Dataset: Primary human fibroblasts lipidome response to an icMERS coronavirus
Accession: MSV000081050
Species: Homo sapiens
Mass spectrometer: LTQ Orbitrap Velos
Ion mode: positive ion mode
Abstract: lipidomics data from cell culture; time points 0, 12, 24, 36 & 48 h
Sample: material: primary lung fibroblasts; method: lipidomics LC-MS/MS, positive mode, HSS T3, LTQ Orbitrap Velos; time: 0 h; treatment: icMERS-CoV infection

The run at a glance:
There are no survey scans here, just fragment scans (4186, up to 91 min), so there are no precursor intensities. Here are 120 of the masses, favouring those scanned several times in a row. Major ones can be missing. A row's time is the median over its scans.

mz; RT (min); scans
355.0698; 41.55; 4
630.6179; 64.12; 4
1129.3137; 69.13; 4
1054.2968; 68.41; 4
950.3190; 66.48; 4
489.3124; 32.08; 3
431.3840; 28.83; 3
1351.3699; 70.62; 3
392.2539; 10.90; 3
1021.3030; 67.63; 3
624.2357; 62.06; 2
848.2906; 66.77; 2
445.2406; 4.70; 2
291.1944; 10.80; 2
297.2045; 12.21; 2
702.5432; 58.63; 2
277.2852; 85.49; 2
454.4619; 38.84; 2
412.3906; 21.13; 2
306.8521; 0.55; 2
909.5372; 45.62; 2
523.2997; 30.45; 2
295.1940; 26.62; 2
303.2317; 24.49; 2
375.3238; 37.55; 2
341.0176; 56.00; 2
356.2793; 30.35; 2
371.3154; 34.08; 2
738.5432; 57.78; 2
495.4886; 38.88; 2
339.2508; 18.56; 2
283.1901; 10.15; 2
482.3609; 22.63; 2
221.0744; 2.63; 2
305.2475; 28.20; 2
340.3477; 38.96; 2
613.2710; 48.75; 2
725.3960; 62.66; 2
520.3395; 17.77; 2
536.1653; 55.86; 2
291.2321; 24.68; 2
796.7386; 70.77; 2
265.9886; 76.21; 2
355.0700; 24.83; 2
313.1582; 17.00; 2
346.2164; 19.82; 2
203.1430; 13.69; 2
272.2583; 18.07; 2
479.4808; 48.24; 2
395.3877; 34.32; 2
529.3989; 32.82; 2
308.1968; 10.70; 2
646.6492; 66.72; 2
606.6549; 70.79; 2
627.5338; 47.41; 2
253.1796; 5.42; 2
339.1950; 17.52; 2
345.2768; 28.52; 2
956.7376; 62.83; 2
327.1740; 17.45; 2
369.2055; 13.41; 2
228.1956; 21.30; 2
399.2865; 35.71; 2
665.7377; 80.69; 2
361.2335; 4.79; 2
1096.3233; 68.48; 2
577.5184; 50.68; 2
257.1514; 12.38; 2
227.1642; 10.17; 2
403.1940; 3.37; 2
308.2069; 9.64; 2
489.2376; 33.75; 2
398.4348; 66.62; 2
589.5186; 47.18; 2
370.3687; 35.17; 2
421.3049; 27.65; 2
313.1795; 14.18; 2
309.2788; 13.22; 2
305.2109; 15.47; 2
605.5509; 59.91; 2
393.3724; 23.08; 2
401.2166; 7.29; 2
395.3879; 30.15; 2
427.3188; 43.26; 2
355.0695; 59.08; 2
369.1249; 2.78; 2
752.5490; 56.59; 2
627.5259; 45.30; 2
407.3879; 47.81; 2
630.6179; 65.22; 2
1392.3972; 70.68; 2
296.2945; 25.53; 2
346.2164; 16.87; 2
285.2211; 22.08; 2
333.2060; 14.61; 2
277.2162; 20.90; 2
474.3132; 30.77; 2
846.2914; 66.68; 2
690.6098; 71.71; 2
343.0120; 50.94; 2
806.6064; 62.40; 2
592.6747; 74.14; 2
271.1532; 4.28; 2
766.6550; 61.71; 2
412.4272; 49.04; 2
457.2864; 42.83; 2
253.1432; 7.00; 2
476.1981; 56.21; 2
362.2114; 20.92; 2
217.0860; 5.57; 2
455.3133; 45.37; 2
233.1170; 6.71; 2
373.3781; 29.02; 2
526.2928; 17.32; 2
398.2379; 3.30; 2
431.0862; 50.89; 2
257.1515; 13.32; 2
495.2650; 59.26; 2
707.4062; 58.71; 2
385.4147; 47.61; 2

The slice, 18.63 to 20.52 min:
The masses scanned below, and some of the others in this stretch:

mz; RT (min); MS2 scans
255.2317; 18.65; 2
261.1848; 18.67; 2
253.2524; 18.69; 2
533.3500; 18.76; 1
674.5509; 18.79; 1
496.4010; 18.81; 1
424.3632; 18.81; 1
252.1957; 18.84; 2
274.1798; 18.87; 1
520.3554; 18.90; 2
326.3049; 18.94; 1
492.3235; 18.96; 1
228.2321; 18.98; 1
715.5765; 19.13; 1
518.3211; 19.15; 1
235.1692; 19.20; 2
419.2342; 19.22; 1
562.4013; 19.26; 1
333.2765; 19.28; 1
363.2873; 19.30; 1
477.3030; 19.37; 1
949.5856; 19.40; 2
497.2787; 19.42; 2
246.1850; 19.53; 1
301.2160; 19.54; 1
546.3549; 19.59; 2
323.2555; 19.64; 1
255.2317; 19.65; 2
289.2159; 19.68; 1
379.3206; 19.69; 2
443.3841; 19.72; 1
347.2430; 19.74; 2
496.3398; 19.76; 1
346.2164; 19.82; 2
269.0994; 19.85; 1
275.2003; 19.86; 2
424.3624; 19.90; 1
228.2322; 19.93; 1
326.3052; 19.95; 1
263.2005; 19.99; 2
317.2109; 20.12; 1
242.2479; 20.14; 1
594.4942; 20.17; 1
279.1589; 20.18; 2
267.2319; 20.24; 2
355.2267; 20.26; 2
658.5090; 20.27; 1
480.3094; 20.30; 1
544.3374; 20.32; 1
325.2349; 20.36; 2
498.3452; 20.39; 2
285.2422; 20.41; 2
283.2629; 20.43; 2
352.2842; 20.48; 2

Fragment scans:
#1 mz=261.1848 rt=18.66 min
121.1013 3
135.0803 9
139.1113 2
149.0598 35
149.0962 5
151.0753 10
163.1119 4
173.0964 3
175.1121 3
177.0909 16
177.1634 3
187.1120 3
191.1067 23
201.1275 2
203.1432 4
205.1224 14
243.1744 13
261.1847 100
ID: C17H25O2+; most likely C17H24O2 as [M+H]+. No structure assigned.
Peaks: 121.1013 C9H13+ (loss of C8H12O2); 135.0803 C9H11O+ (loss of C8H14O); 139.1113 C9H15O+ (loss of C8H10O); 149.0598 C9H9O2+ (loss of C8H16); 149.0962 C10H13O+ (loss of C7H12O); 151.0753 C9H11O2+ (loss of C8H14); 163.1119 C11H15O+ (loss of C6H10O); 173.0964 C12H13O+ (loss of C5H12O); 175.1121 C12H15O+ (loss of C5H10O); 177.0909 C11H13O2+ (loss of C6H12); 177.1634 C13H21+ (loss of C4H4O2); 187.1120 C13H15O+ (loss of C4H10O); 191.1067 C12H15O2+ (loss of C5H10); 201.1275 C14H17O+ (loss of C3H8O); 203.1432 C14H19O+ (loss of C3H6O); 205.1224 C13H17O2+ (loss of C4H8); 243.1744 C17H23O+ (loss of H2O); 261.1847 C17H25O2+ (precursor)

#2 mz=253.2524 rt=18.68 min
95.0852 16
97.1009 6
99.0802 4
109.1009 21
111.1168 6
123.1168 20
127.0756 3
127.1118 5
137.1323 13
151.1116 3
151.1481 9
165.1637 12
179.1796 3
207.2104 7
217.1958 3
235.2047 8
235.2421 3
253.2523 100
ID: The ion is C17H33O+.
Peaks: 95.0852 C7H11+ (loss of C10H22O); 97.1009 C7H13+ (loss of C10H20O); 99.0802 C6H11O+ (loss of C11H22); 109.1009 C8H13+ (loss of C9H20O); 111.1168 C8H15+ (loss of C9H18O); 123.1168 C9H15+ (loss of C8H18O); 127.1118 C8H15O+ (loss of C9H18); 137.1323 C10H17+ (loss of C7H16O); 151.1481 C11H19+ (loss of C6H14O); 165.1637 C12H21+ (loss of C5H12O); 179.1796 C13H23+ (loss of C4H10O); 207.2104 C15H27+ (loss of C2H6O); 235.2421 C17H31+ (loss of H2O); 253.2523 C17H33O+ (precursor)

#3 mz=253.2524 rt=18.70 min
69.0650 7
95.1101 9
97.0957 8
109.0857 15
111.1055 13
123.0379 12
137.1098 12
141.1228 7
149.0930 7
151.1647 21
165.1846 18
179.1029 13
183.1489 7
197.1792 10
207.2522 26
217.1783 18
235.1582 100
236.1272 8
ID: The ion is C17H33O+. This scan alone may not settle the call. Some main peaks are unassigned, so the spectrum may be mixed.

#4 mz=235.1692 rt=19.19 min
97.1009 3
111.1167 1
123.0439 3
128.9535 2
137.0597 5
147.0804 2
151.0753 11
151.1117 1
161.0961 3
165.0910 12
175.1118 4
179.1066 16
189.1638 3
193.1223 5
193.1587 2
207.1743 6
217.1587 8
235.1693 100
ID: C15H23O2+; most likely C15H22O2 as [M+H]+. No structure assigned.
Peaks: 97.1009 C7H13+ (loss of C8H10O2); 111.1167 C8H15+ (loss of C7H8O2); 123.0439 C7H7O2+ (loss of C8H16); 137.0597 C8H9O2+ (loss of C7H14); 147.0804 C10H11O+ (loss of C5H12O); 151.0753 C9H11O2+ (loss of C6H12); 151.1117 C10H15O+ (loss of C5H8O); 161.0961 C11H13O+ (loss of C4H10O); 165.0910 C10H13O2+ (loss of C5H10); 175.1118 C12H15O+ (loss of C3H8O); 179.1066 C11H15O2+ (loss of C4H8); 189.1638 C14H21+ (loss of CH2O2); 193.1223 C12H17O2+ (loss of C3H6); 193.1587 C13H21O+ (loss of C2H2O); 207.1743 C14H23O+ (loss of CO); 217.1587 C15H21O+ (loss of H2O); 235.1693 C15H23O2+ (precursor)

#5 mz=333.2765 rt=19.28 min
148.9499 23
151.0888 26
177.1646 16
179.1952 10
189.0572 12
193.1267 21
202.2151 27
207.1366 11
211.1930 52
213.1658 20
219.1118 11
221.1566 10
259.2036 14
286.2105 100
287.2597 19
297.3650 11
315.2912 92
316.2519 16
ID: Best ion formula, uncertain: C20H38NaO2+. Another ion of the same compound would help confirm this. Some main peaks are unassigned, so the spectrum may be mixed.

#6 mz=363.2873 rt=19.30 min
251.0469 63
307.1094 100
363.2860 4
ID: Best ion formula, uncertain: C21H40NaO3+. Another ion of the same compound would help confirm this. Some main peaks are unassigned, so the spectrum may be mixed.

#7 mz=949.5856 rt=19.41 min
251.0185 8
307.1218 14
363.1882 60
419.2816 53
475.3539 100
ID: Best ion formula, uncertain: C56H87O8P2+. Another ion of the same compound would help confirm this.
Peaks: 307.1218 C13H25O4P2+; 475.3539 C26H52O5P+

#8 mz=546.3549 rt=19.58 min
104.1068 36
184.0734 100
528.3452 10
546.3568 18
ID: LPC 20:3, C28H52NO7P, [M+H]+; lysophosphatidylcholine by its class-specific fragments.
Peaks: 104.1068 C5H14NO+; 184.0734 C5H15NO4P+; 528.3452 C28H51NO6P+ (loss of H2O); 546.3568 C28H53NO7P+ (precursor)

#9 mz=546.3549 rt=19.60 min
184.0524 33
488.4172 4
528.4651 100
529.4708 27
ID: The ion is C28H53NO7P+. This scan alone may not settle the call. Some main peaks are unassigned, so the spectrum may be mixed.

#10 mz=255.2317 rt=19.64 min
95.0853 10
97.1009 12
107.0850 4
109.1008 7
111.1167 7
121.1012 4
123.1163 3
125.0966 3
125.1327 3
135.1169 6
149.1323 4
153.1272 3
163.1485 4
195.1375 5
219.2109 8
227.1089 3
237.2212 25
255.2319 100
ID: The ion is C16H31O2+.
Peaks: 95.0853 C7H11+ (loss of C9H20O2); 97.1009 C7H13+ (loss of C9H18O2); 107.0850 C8H11+; 109.1008 C8H13+ (loss of C8H18O2); 111.1167 C8H15+ (loss of C8H16O2); 121.1012 C9H13+; 123.1163 C9H15+ (loss of C7H16O2); 125.0966 C8H13O+ (loss of C8H18O); 125.1327 C9H17+ (loss of C7H14O2); 135.1169 C10H15+; 153.1272 C10H17O+ (loss of C6H14O); 219.2109 C16H27+ (loss of 2 H2O); 237.2212 C16H29O+ (loss of H2O); 255.2319 C16H31O2+ (precursor)

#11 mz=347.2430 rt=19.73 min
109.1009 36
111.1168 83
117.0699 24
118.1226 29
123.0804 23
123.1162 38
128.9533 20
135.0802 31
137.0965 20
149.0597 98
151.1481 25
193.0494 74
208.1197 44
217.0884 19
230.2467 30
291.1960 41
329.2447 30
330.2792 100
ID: By mass alone: 151.1481 C11H19+, 137.0965 C9H13O+, 135.0802 C9H11O+, 123.1162 C9H15+, 123.0804 C8H11O+, 118.1226 C6H16NO+, 117.0699 C9H9+, 111.1168 C8H15+, 109.1009 C8H13+.

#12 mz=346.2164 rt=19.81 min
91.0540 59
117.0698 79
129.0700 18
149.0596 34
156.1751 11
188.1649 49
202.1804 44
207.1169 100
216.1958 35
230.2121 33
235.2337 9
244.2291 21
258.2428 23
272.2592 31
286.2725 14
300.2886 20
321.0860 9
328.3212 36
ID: Ranked ion formulas (unconfirmed): C24H28NO+, score 0.23. By mass alone: 156.1751 C10H22N+, 129.0700 C10H9+, 117.0698 C9H9+, 91.0540 C7H7+. Possible markers: 91.0540 (benzyl or tropylium).

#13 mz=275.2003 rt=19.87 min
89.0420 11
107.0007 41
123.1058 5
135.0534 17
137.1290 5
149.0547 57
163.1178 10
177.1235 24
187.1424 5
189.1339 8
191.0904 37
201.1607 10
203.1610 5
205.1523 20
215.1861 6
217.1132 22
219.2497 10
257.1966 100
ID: The ion is C18H27O2+. This scan alone may not settle the call. Some main peaks are unassigned, so the spectrum may be mixed.

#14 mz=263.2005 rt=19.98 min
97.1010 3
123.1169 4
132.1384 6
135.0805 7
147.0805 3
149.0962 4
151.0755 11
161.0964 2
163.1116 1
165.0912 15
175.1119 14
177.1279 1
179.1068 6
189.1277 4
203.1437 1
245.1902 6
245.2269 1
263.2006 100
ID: The ion is C17H27O2+.
Peaks: 97.1010 C7H13+ (loss of C10H14O2); 123.1169 C9H15+ (loss of C8H12O2); 135.0805 C9H11O+ (loss of C8H16O); 147.0805 C10H11O+ (loss of C7H16O); 149.0962 C10H13O+ (loss of C7H14O); 151.0755 C9H11O2+ (loss of C8H16); 161.0964 C11H13O+ (loss of C6H14O); 163.1116 C11H15O+ (loss of C6H12O); 165.0912 C10H13O2+ (loss of C7H14); 175.1119 C12H15O+ (loss of C5H12O); 177.1279 C12H17O+ (loss of C5H10O); 179.1068 C11H15O2+ (loss of C6H12); 189.1277 C13H17O+ (loss of C4H10O); 203.1437 C14H19O+ (loss of C3H8O); 245.1902 C17H25O+ (loss of H2O); 263.2006 C17H27O2+ (precursor)

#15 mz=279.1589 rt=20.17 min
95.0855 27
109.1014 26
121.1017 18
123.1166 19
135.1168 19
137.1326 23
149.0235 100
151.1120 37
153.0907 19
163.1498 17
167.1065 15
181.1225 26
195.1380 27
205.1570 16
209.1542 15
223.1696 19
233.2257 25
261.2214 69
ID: C16H23O4+; most likely C16H22O4 as [M+H]+. No structure assigned. Likely class: Benzene and substituted derivatives.
Candidates for C16H22O4 [M+H]+, with the chance of each: Dibutyl phthalate, CCCCOC(=O)c1ccccc1C(=O)OCCCC (0.17); Octyl hydrogen phthalate, CCCCCCCCOC(=O)c1ccccc1C(=O)O (0.09); Diisobutyl phthalate, CC(C)COC(=O)c1ccccc1C(=O)OCC(C)C (0.08); MEHP, CCCCC(CC)COC(=O)c1ccccc1C(=O)O (0.08); not listed (0.58)
Peaks: 95.0855 C7H11+ (loss of C9H12O4); 109.1014 C8H13+ (loss of C8H10O4); 121.1017 C9H13+ (loss of C7H10O4); 123.1166 C9H15+ (loss of C7H8O4); 135.1168 C10H15+ (loss of C6H8O4); 137.1326 C10H17+ (loss of C6H6O4); 149.0235 C8H5O3+ (loss of C8H18O); 151.1120 C10H15O+ (loss of C6H8O3); 153.0907 C9H13O2+ (loss of C7H10O2); 167.1065 C10H15O2+ (loss of C6H8O2); 181.1225 C11H17O2+ (loss of C5H6O2); 195.1380 C12H19O2+ (loss of C4H4O2); 209.1542 C13H21O2+ (loss of C3H2O2); 223.1696 C14H23O2+ (loss of C2O2)

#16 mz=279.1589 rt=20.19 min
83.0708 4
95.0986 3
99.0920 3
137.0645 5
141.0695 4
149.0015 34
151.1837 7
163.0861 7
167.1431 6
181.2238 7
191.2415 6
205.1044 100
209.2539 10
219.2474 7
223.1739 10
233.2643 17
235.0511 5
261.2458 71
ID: The ion is C16H23O4+. This scan alone may not settle the call. Some main peaks are unassigned, so the spectrum may be mixed.

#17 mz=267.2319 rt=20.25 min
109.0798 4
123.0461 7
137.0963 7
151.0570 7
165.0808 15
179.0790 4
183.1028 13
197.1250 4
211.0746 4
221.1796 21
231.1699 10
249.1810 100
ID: The ion is C17H31O2+. This scan alone may not settle the call. Some main peaks are unassigned, so the spectrum may be mixed.

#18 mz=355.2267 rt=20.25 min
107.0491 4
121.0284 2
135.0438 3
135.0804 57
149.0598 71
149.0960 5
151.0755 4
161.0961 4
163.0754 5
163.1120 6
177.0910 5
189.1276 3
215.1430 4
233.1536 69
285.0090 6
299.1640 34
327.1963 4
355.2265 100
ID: The ion is C23H31O3+.
Peaks: 107.0491 C7H7O+; 135.0804 C9H11O+; 149.0598 C9H9O2+; 149.0960 C10H13O+; 151.0755 C9H11O2+; 161.0961 C11H13O+ (loss of C12H18O2); 163.0754 C10H11O2+ (loss of C13H20O); 163.1120 C11H15O+ (loss of C12H16O2); 177.0910 C11H13O2+ (loss of C12H18O); 189.1276 C13H17O+ (loss of C10H14O2); 215.1430 C15H19O+ (loss of C8H12O2); 233.1536 C15H21O2+ (loss of C8H10O); 299.1640 C19H23O3+ (loss of C4H8); 327.1963 C21H27O3+ (loss of C2H4); 355.2265 C23H31O3+ (precursor)

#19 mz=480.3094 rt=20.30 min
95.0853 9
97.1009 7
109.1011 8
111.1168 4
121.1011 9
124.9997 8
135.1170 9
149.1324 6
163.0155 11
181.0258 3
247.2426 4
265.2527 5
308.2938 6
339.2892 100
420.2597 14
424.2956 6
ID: lysophosphatidylethanolamine; LPE 18:1; C23H46NO7P; [M+H]+.
Peaks: 95.0853 C7H11+; 97.1009 C7H13+; 109.1011 C8H13+; 121.1011 C9H13+; 135.1170 C10H15+; 149.1324 C11H17+; 163.0155 C5H8O4P+; 265.2527 C18H33O+; 308.2938 C20H38NO+ (loss of C3H9O6P); 339.2892 C21H39O3+ (loss of C2H8NO4P)

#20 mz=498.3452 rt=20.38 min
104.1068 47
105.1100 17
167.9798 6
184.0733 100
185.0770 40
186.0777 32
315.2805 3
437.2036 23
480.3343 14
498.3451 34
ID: Mass differences fit H2O to 480.3343. By mass alone: 104.1068 C5H14NO+. Possible markers: 104.1068 (choline).

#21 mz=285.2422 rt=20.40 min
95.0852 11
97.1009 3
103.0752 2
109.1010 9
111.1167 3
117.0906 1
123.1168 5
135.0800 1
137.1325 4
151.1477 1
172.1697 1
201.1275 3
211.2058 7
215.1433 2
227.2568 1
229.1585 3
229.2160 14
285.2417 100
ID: Tentatively the lipid MG 14:0 (C17H34O4, [M+H-H2O]+).
Peaks: 95.0852 C7H11+ (loss of C10H22O3); 97.1009 C7H13+ (loss of C10H20O3); 103.0752 C5H11O2+ (loss of C12H22O); 109.1010 C8H13+ (loss of C9H20O3); 111.1167 C8H15+ (loss of C9H18O3); 117.0906 C6H13O2+ (loss of C11H20O); 123.1168 C9H15+ (loss of C8H18O3); 135.0800 C9H11O+; 137.1325 C10H17+ (loss of C7H16O3); 151.1477 C11H19+ (loss of C6H14O3); 211.2058 C14H27O+ (loss of C3H6O2); 229.2160 C14H29O2+ (loss of C3H4O); 285.2417 C17H33O3+ (precursor)

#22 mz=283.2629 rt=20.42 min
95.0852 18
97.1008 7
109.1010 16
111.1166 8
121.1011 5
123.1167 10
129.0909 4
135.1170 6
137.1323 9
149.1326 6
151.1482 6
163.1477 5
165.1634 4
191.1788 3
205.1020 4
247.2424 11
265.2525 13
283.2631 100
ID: C18H35O2+; most likely C18H34O2 as [M+H]+. No structure assigned.
Peaks: 95.0852 C7H11+ (loss of C11H24O2); 97.1008 C7H13+ (loss of C11H22O2); 109.1010 C8H13+ (loss of C10H22O2); 111.1166 C8H15+ (loss of C10H20O2); 121.1011 C9H13+; 123.1167 C9H15+ (loss of C9H20O2); 129.0909 C7H13O2+ (loss of C11H22); 135.1170 C10H15+; 137.1323 C10H17+ (loss of C8H18O2); 149.1326 C11H17+; 151.1482 C11H19+ (loss of C7H16O2); 165.1634 C12H21+ (loss of C6H14O2); 247.2424 C18H31+ (loss of 2 H2O); 265.2525 C18H33O+ (loss of H2O); 283.2631 C18H35O2+ (precursor)

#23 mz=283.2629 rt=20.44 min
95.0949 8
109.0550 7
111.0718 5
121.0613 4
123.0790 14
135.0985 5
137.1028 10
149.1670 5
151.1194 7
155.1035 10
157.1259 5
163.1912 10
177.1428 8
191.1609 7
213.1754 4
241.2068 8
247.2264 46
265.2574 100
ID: Best ion formula, uncertain: C18H35O2+. Some main peaks are unassigned, so the spectrum may be mixed.

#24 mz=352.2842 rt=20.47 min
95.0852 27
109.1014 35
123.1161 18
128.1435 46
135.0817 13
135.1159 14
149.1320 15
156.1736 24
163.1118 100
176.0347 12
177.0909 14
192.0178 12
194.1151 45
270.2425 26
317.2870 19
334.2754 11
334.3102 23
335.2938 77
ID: The ion is C21H38NO3+.
Peaks: 95.0852 C7H11+; 109.1014 C8H13+; 123.1161 C9H15+; 128.1435 C8H18N+; 135.1159 C10H15+; 149.1320 C11H17+; 163.1118 C11H15O+ (loss of C10H23NO2); 177.0909 C11H13O2+; 270.2425 C16H32NO2+ (loss of C5H6O)

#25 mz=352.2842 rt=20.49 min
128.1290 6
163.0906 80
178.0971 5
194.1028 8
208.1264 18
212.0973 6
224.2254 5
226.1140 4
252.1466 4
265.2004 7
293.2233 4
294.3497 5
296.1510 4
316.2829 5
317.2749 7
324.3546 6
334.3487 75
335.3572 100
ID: The ion is C21H38NO3+. This scan alone may not settle the call. Some main peaks are unassigned, so the spectrum may be mixed.

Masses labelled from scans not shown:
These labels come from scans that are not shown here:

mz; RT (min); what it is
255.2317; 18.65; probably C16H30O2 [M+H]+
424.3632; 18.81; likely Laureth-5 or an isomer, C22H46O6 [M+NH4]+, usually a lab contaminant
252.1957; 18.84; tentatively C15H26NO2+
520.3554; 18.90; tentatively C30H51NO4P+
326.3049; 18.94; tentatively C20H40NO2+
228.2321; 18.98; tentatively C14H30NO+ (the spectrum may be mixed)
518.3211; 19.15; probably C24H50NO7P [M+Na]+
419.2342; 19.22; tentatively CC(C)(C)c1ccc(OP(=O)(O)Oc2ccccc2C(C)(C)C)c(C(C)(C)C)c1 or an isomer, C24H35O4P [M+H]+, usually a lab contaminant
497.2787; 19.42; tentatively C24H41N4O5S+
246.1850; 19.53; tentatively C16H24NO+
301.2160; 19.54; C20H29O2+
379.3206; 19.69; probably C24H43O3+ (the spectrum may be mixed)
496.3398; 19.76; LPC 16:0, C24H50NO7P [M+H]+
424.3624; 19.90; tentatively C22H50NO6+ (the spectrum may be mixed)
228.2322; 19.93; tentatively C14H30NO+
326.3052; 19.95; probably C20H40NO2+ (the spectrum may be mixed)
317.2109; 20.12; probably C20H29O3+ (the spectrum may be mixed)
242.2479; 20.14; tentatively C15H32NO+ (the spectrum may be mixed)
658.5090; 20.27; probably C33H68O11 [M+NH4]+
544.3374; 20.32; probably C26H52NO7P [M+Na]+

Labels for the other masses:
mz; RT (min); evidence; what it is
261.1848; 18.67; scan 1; probably C17H24O2 [M+H]+
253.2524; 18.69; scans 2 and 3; C17H33O+
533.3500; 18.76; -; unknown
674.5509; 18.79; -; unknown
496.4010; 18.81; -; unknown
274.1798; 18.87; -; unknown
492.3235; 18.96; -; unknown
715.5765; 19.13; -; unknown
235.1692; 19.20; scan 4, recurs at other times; probably C15H22O2 [M+H]+ (perhaps background, or a peak's tail)
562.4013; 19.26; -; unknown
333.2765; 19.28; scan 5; tentatively C20H38NaO2+ (the spectrum may be mixed)
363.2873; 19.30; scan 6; tentatively C21H40NaO3+ (the spectrum may be mixed)
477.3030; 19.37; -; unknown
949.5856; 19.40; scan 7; tentatively C56H87O8P2+
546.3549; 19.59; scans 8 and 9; LPC 20:3, C28H52NO7P [M+H]+
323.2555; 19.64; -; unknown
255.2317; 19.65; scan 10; C16H31O2+
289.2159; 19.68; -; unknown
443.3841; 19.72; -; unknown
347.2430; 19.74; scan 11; unknown
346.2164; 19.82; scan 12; unknown
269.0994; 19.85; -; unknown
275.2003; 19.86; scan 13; probably C18H27O2+ (the spectrum may be mixed)
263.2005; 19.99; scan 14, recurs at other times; C17H27O2+ (perhaps background, or a peak's tail)
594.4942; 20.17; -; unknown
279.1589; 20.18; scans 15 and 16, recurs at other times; probably C16H22O4 [M+H]+ (perhaps background, or a peak's tail)
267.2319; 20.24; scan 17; probably C17H31O2+ (the spectrum may be mixed)
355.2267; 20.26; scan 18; C23H31O3+
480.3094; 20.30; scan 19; LPE 18:1, C23H46NO7P [M+H]+
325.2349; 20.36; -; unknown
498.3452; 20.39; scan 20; unknown
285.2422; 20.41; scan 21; tentatively MG 14:0, C17H34O4 [M+H-H2O]+
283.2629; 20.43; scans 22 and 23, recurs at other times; probably C18H34O2 [M+H]+ (perhaps background, or a peak's tail)
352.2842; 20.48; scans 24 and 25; C21H38NO3+